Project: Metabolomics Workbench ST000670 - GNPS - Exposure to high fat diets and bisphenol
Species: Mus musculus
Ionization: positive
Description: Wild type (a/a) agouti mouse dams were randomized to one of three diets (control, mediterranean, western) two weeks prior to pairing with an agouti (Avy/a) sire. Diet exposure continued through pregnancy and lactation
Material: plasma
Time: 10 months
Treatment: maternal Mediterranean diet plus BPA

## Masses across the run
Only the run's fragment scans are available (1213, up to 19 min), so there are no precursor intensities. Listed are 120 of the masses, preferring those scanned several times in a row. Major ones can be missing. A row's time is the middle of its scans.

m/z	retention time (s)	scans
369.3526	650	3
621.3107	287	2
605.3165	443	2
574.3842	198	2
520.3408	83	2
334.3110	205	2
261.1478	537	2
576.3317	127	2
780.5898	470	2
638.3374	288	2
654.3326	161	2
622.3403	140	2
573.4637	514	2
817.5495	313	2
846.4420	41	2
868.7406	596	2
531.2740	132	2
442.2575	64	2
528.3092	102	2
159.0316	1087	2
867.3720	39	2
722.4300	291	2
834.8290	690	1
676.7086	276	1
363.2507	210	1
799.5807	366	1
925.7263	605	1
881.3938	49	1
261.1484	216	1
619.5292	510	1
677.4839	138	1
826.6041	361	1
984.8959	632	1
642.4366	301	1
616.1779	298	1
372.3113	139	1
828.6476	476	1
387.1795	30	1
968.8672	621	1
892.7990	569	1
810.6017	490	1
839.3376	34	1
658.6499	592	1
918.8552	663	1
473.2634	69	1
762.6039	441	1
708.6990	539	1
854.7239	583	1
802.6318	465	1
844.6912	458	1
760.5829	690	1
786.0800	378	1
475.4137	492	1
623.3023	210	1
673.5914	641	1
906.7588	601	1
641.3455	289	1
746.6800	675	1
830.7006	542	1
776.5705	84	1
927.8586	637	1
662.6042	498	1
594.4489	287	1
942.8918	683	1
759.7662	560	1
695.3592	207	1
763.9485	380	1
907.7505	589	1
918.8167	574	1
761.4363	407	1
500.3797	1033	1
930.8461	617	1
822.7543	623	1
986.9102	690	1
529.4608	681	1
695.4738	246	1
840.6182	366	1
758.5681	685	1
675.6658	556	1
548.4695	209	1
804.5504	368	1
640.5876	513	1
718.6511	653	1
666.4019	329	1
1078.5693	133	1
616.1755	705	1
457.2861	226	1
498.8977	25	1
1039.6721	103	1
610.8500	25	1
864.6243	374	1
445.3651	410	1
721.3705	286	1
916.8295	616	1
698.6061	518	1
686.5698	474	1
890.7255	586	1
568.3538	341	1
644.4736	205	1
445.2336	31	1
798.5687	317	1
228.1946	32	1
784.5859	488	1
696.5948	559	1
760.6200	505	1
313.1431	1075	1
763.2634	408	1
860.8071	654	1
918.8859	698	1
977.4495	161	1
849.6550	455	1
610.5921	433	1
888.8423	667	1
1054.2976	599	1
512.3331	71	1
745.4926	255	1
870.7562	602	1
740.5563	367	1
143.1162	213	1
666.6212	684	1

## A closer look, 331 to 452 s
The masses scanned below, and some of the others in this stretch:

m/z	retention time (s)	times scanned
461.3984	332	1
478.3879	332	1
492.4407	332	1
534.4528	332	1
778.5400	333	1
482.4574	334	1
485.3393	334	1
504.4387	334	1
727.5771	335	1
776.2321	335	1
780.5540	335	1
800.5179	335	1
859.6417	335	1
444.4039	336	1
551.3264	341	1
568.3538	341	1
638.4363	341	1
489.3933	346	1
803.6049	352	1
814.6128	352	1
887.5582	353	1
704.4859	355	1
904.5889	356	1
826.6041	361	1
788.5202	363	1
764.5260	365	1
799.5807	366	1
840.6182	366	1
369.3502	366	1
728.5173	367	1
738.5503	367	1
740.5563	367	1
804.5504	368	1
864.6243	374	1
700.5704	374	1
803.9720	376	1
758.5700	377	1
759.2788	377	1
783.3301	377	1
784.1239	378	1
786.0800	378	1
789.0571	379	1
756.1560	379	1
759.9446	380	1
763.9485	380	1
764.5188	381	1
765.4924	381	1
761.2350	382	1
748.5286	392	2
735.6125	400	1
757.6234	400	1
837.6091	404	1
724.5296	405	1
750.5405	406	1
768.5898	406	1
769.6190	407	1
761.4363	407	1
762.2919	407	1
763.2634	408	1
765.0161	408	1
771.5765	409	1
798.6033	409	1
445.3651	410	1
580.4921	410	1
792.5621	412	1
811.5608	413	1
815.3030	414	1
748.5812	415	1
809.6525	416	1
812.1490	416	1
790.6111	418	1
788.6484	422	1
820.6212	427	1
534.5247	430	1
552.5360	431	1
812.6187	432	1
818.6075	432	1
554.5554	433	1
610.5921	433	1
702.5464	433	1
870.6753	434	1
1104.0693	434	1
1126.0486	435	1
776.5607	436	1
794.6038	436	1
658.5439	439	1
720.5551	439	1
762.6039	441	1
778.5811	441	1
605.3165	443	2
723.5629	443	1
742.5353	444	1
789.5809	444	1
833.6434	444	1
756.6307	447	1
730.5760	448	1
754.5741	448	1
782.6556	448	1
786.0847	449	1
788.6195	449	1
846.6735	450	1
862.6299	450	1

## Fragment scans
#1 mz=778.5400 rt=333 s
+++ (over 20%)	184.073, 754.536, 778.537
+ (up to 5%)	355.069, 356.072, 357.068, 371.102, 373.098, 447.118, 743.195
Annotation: Peaks explained: 371.102 C20H20O5P+, 184.073 C5H15NO4P+. Lipid: PC 36:6 (C44H76NO8P, [M+H]+).

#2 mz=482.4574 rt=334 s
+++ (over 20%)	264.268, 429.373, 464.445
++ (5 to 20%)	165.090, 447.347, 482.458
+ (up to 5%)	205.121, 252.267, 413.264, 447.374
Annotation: Neutral losses: H2O to 464.445. Fragment formulas: 464.445 C30H58NO2+, 264.268 C18H34N+, 165.090 C10H13O2+. Composition C30H60NO3+; not identified further. Much of the strong signal is not assigned to this ion.

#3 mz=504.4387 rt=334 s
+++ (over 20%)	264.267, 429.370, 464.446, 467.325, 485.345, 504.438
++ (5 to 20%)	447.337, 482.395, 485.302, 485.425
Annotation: Probably Cer 30:1;O2, C30H59NO3, as [M+Na]+. (p = 0.73)

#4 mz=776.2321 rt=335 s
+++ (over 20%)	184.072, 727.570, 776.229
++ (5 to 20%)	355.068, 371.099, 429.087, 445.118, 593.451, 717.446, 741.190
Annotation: Reads as siloxane background ion. A better scan would help confirm this. (p = 0.93)

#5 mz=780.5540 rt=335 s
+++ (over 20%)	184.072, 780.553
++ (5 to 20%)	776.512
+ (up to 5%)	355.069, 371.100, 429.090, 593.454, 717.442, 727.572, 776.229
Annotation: C44H79NO8P+; most likely C44H78NO8P as [M+H]+. No structure assigned. (p = 0.75)

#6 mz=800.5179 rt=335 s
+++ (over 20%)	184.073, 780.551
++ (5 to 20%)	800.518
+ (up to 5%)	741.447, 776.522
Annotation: Appears at about the same time as scan 1, and together they fit one molecule, C44H76NO8P, as [M+H]+ there and [M+Na]+ here. The ion is then C44H76NNaO8P+.

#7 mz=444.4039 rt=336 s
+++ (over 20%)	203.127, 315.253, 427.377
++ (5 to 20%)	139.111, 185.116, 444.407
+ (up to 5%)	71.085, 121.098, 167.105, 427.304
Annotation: C26H54NO4+; most likely C26H50O4 as [M+NH4]+. No structure assigned. (p = 1.00) Class: Fatty Acyls.

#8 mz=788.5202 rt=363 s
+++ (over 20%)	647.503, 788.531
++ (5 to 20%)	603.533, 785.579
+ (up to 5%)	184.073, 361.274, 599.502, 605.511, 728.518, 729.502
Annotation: Assigned product ions: 603.533 C39H71O4+, 599.502 C39H67O4+, 361.274 C23H37O3+, 184.073 C5H15NO4P+. Composition C45H75NO8P+; not identified further. (p = 0.90) Class: Glycerophospholipids.

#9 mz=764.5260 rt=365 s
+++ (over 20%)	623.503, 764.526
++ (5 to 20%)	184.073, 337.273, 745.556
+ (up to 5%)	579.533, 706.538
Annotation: Assigned ions: 337.273 C21H37O3+, 184.073 C5H15NO4P+. Composition C43H75NO8P+; not identified further. (p = 0.99) Class: Glycerophospholipids.

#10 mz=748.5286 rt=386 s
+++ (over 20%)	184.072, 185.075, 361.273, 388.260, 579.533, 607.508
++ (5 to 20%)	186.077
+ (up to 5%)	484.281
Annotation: Assigned ions: 579.533 C37H71O4+, 361.273 C23H37O3+, 184.072 C5H15NO4P+. Composition C43H75NO7P+; not identified further. (p = 0.99) Class: Glycerophospholipids.

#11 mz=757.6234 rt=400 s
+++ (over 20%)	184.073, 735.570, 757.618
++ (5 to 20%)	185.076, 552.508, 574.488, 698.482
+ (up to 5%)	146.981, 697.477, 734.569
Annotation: Lipid SM 38:2;O2 (C43H85N2O6P, [M+H]+); chains and positions are not fixed. (p = 0.96)

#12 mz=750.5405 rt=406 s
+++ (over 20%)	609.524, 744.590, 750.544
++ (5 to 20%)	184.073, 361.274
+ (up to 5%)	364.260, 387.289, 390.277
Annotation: Fragment formulas: 387.289 C25H39O3+, 361.274 C23H37O3+, 184.073 C5H15NO4P+. Ion formula probably C43H77NO7P+. (p = 0.84) Class: Glycerophospholipids.

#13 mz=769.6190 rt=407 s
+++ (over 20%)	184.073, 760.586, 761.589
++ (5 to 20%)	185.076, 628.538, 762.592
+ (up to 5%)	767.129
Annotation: Level 4: C44H86N2O6P+.

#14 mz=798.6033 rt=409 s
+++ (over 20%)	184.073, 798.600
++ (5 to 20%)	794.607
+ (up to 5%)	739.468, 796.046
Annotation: C45H85NO8P+; most likely C45H84NO8P as [M+H]+. No structure assigned. (p = 0.87) Class: Glycerophospholipids.

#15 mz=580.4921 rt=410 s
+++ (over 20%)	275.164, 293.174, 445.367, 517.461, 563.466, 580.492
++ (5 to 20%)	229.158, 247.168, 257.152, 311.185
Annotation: Neutral losses: NH3 to 563.466. C35H66NO5+; most likely C35H62O5 as [M+NH4]+. No structure assigned. (p = 0.87)

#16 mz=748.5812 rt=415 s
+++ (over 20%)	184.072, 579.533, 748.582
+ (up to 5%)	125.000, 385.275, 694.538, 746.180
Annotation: Probably PC 33:0, C41H82NO8P, as [M+H]+. A better scan would help confirm this. (p = 0.77)

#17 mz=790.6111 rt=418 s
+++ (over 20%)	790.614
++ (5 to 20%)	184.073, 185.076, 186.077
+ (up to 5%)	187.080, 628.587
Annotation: Ion formula probably C45H86NNaO6P+. Another ion of the same compound would help confirm this. (p = 0.69)

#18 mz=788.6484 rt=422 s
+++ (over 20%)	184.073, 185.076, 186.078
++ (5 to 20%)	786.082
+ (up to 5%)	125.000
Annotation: C45H91NO7P+; most likely C45H90NO7P as [M+H]+. No structure assigned. A better scan would help confirm this. (p = 0.74)

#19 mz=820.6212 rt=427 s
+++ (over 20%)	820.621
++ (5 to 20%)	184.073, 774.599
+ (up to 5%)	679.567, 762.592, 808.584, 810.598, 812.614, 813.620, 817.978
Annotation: [M+H]+ of PC O-40:6, C48H86NO7P (rule-based lipid annotation). Only the total of carbons and double bonds is known.

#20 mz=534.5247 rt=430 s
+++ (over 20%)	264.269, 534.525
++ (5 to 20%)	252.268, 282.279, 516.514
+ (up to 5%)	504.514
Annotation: Composition C35H68NO2+; not identified further. (p = 1.00) Class: Sphingolipids.

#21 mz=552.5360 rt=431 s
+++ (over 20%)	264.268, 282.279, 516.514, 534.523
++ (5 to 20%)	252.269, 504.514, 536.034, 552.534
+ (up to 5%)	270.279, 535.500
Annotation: Level 3: Cer 18:1;O2/17:0 | C35H69NO3 | [M+H]+.

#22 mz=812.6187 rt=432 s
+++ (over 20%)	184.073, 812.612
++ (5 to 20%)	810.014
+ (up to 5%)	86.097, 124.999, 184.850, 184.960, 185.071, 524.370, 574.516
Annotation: Fragment formulas: 524.370 C26H55NO7P+, 184.073 C5H15NO4P+, 124.999 C2H6O4P+. Level 3: PC 38:3 | C46H86NO8P | [M+H]+.

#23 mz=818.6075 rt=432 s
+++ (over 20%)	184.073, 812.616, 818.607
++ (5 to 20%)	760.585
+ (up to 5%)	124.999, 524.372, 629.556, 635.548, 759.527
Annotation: Ion formula probably C48H85NO7P+.

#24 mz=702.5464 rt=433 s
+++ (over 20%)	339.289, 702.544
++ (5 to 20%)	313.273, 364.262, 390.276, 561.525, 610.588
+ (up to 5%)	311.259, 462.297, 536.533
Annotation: Peaks explained: 561.525 C37H69O3+, 339.289 C21H39O3+, 313.273 C19H37O3+. C39H77NO7P+; most likely C39H76NO7P as [M+H]+. No structure assigned. (p = 0.98) Class: Glycerophospholipids.

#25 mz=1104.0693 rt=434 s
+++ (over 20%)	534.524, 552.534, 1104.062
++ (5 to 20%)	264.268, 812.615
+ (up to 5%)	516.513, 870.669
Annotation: Comes out with scan 21, and together they fit one molecule, C35H69NO3, as [M+H]+ there and [2M+H]+ here. That would make the ion C70H139N2O6+.

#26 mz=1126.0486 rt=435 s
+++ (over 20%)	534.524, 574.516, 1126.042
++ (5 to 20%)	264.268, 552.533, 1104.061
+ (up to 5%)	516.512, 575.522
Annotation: Appears at about the same time as scan 21, and the two masses fit one molecule, C35H69NO3, as [M+H]+ there and [2M+Na]+ here. The ion is then C70H138N2NaO6+.

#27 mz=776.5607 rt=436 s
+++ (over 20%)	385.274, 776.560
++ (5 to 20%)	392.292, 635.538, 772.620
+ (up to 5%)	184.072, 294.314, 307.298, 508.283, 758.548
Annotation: Composition C45H79NO7P+; not identified further. (p = 1.00) Class: Glycerophospholipids.

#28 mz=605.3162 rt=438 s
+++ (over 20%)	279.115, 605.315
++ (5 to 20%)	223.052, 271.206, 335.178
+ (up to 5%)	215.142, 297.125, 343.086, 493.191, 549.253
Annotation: Assigned ions: 335.178 C19H28O3P+, 271.206 C19H27O+. C33H50O6P2, seen as [M+H]+. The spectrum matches Bis (2,4-di-tert-butylphenyl) pentaerythritol diphosphite, CC(C)(C)c1ccc(OP2OCC3(CO2)COP(Oc2ccc(C(C)(C)C)cc2C(C)(C)C)OC3)c(C(C)(C)C)c1 (MSI level 2). No standard was run, so an isomer is possible.

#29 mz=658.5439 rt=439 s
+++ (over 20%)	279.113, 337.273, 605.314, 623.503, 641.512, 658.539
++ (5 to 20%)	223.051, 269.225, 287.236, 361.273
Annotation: Lipid: DG 18:2_20:4 (C41H68O5, [M+NH4]+).

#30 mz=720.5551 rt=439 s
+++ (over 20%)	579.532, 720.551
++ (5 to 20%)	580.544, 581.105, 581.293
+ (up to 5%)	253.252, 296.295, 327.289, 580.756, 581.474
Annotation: Lipid: PE 34:0 (C39H78NO8P, [M+H]+).

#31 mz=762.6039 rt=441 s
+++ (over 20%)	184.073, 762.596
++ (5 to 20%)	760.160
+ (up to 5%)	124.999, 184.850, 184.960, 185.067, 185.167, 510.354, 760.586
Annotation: Assigned product ions: 184.073 C5H15NO4P+, 124.999 C2H6O4P+. phosphatidylcholine; PC 34:0; C42H84NO8P; [M+H]+.

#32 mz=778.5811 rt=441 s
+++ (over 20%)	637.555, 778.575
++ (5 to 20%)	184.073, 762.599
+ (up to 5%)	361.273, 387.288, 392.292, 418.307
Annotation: Peaks explained: 387.288 C25H39O3+, 184.073 C5H15NO4P+. Composition C45H81NO7P+; not identified further. (p = 0.97) Class: Glycerophospholipids.

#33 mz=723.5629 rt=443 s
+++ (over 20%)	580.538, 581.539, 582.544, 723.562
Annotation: Neutral losses: C2H8NO4P to 582.544. Ranked ion formulas (unconfirmed): C38H80N2O8P+ 0.10.

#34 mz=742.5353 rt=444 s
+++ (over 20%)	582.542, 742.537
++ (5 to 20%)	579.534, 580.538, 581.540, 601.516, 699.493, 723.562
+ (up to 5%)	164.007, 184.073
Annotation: Comes out with scan 30, and together they fit one molecule, C39H78NO8P, as [M+H]+ there and [M+Na]+ here. That would make the ion C39H78NNaO8P+.

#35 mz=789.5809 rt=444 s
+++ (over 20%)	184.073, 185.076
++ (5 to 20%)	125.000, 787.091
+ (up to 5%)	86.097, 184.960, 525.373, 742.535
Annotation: Assigned ions: 184.073 C5H15NO4P+, 125.000 C2H6O4P+. Ion formula probably C42H82N2O9P+. (p = 0.82)

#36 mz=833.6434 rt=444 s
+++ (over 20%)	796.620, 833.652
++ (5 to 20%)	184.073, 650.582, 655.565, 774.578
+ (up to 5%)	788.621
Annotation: Lipid SM 42:3;O2 (C47H91N2O6P, [M+Na]+); chains and positions are not fixed. (p = 0.92)

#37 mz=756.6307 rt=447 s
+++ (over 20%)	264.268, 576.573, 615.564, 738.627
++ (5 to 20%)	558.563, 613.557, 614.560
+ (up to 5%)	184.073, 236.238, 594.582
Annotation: Ion formula probably C44H86NO8+. A better scan would help confirm this. (p = 0.67)

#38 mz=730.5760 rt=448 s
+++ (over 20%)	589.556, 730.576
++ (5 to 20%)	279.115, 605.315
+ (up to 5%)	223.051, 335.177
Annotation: Neutral losses: C2H8NO4P to 589.556. Ion formula probably C41H81NO7P+. (p = 0.87) Class: Glycerophospholipids.

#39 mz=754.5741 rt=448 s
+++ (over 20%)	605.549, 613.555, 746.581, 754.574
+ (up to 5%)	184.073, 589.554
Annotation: Neutral losses: C2H8NO4P to 613.555. Ion formula probably C43H81NO7P+. (p = 0.65)

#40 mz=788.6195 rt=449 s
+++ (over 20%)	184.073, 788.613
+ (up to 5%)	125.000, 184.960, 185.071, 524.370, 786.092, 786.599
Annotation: Assigned product ions: 184.073 C5H15NO4P+, 125.000 C2H6O4P+. PC 36:1, C44H86NO8P, [M+H]+; phosphatidylcholine by its class-specific fragments. Sum composition; the individual chains are not resolved.

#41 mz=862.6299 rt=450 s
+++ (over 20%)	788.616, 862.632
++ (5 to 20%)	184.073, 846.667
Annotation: Ion formula probably C50H89NO8P+.

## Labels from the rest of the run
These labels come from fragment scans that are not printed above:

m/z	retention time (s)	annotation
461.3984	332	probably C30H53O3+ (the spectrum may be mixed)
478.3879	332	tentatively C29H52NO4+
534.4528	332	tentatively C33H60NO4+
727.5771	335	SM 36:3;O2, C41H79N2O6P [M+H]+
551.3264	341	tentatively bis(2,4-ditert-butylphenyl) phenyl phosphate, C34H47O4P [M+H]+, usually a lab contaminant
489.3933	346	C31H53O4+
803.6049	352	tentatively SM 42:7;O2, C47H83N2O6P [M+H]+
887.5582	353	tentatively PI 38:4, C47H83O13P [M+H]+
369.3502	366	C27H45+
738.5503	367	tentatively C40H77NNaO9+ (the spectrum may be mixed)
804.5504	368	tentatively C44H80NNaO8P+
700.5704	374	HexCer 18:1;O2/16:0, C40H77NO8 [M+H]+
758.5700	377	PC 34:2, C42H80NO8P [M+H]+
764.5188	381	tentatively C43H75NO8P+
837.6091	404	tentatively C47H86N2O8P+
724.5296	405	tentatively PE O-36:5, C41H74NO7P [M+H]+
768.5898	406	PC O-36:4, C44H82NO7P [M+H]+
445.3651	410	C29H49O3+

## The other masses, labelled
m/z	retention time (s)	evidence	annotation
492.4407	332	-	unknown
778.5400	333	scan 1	PC 36:6, C44H76NO8P [M+H]+
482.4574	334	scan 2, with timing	probably [M+H]+ of the molecule that gives 504.4387 (likely Cer 30:1;O2)
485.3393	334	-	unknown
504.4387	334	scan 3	likely Cer 30:1;O2, C30H59NO3 [M+Na]+
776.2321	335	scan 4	probably a siloxane background ion
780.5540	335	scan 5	probably C44H78NO8P [M+H]+
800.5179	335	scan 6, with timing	probably [M+Na]+ of the molecule that gives 778.5400 (PC 36:6)
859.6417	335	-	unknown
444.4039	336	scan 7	probably C26H50O4 [M+NH4]+
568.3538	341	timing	probably [M+NH4]+ of the molecule that gives 551.3264 (tentatively bis(2,4-ditert-butylphenyl) phenyl phosphate), usually a lab contaminant
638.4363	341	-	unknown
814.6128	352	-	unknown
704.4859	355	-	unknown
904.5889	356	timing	probably [M+NH4]+ of the molecule that gives 887.5582 (tentatively PI 38:4)
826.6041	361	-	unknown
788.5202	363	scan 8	C45H75NO8P+
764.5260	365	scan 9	C43H75NO8P+
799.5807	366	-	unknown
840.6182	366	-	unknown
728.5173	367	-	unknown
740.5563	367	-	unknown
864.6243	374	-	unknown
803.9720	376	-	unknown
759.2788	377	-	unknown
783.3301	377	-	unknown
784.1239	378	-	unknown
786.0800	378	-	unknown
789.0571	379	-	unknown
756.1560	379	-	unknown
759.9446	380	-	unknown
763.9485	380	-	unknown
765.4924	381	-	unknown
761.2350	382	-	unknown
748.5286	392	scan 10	C43H75NO7P+
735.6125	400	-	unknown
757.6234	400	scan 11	SM 38:2;O2, C43H85N2O6P [M+H]+
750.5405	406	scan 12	tentatively C43H77NO7P+
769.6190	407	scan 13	C44H86N2O6P+
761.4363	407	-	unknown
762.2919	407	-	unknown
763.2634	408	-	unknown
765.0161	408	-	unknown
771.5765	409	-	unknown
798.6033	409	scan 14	probably C45H84NO8P [M+H]+
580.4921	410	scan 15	probably C35H62O5 [M+NH4]+
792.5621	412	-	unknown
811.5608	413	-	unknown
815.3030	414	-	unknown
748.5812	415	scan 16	likely PC 33:0, C41H82NO8P [M+H]+
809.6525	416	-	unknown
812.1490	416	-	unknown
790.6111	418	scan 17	tentatively C45H86NNaO6P+
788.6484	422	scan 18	probably C45H90NO7P [M+H]+
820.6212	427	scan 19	PC O-40:6, C48H86NO7P [M+H]+
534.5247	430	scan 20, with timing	probably [M+H-H2O]+ of the molecule that gives 552.5360 (Cer 18:1;O2/17:0)
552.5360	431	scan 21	Cer 18:1;O2/17:0, C35H69NO3 [M+H]+
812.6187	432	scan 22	PC 38:3, C46H86NO8P [M+H]+
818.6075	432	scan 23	tentatively C48H85NO7P+
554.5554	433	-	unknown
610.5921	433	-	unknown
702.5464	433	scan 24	probably C39H76NO7P [M+H]+
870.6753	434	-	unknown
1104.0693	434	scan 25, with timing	probably [2M+H]+ of the molecule that gives 552.5360 (Cer 18:1;O2/17:0)
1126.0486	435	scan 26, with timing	probably [2M+Na]+ of the molecule that gives 552.5360 (Cer 18:1;O2/17:0)
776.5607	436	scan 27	C45H79NO7P+
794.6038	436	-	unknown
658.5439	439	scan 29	DG 18:2_20:4, C41H68O5 [M+NH4]+
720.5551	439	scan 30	PE 34:0, C39H78NO8P [M+H]+
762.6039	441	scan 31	PC 34:0, C42H84NO8P [M+H]+
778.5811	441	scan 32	C45H81NO7P+
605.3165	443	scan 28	putatively Bis (2,4-di-tert-butylphenyl) pentaerythritol diphosphite, C33H50O6P2 [M+H]+, usually a lab contaminant
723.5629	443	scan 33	unknown
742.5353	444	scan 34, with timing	probably [M+Na]+ of the molecule that gives 720.5551 (PE 34:0)
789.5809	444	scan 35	tentatively C42H82N2O9P+
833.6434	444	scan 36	SM 42:3;O2, C47H91N2O6P [M+Na]+
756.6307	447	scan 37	tentatively C44H86NO8+
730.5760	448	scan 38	tentatively C41H81NO7P+
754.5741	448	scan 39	tentatively C43H81NO7P+
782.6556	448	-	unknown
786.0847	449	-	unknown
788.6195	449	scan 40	PC 36:1, C44H86NO8P [M+H]+
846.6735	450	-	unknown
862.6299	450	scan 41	tentatively C50H89NO8P+

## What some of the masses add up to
- At 333 s, 2 masses probably come from one molecule, PC 36:6 (C44H76NO8P): 778.5400 [M+H]+ and 800.5179 [M+Na]+.
- At 334 s, 2 masses probably come from one molecule, likely Cer 30:1;O2 (C30H59NO3): 504.4387 [M+Na]+ and 482.4574 [M+H]+.
- At 341 s, 2 masses probably come from one molecule, tentatively bis(2,4-ditert-butylphenyl) phenyl phosphate (C34H47O4P), usually a lab contaminant: 551.3264 [M+H]+ and 568.3538 [M+NH4]+.
- At 353 s, 2 masses probably come from one molecule, tentatively PI 38:4 (C47H83O13P): 887.5582 [M+H]+ and 904.5889 [M+NH4]+.
- At 431 s, 4 masses probably come from one molecule, Cer 18:1;O2/17:0 (C35H69NO3): 552.5360 [M+H]+, 534.5247 [M+H-H2O]+, 1104.0693 [2M+H]+ and 1126.0486 [2M+Na]+.
- At 439 s, 2 masses probably come from one molecule, PE 34:0 (C39H78NO8P): 720.5551 [M+H]+ and 742.5353 [M+Na]+.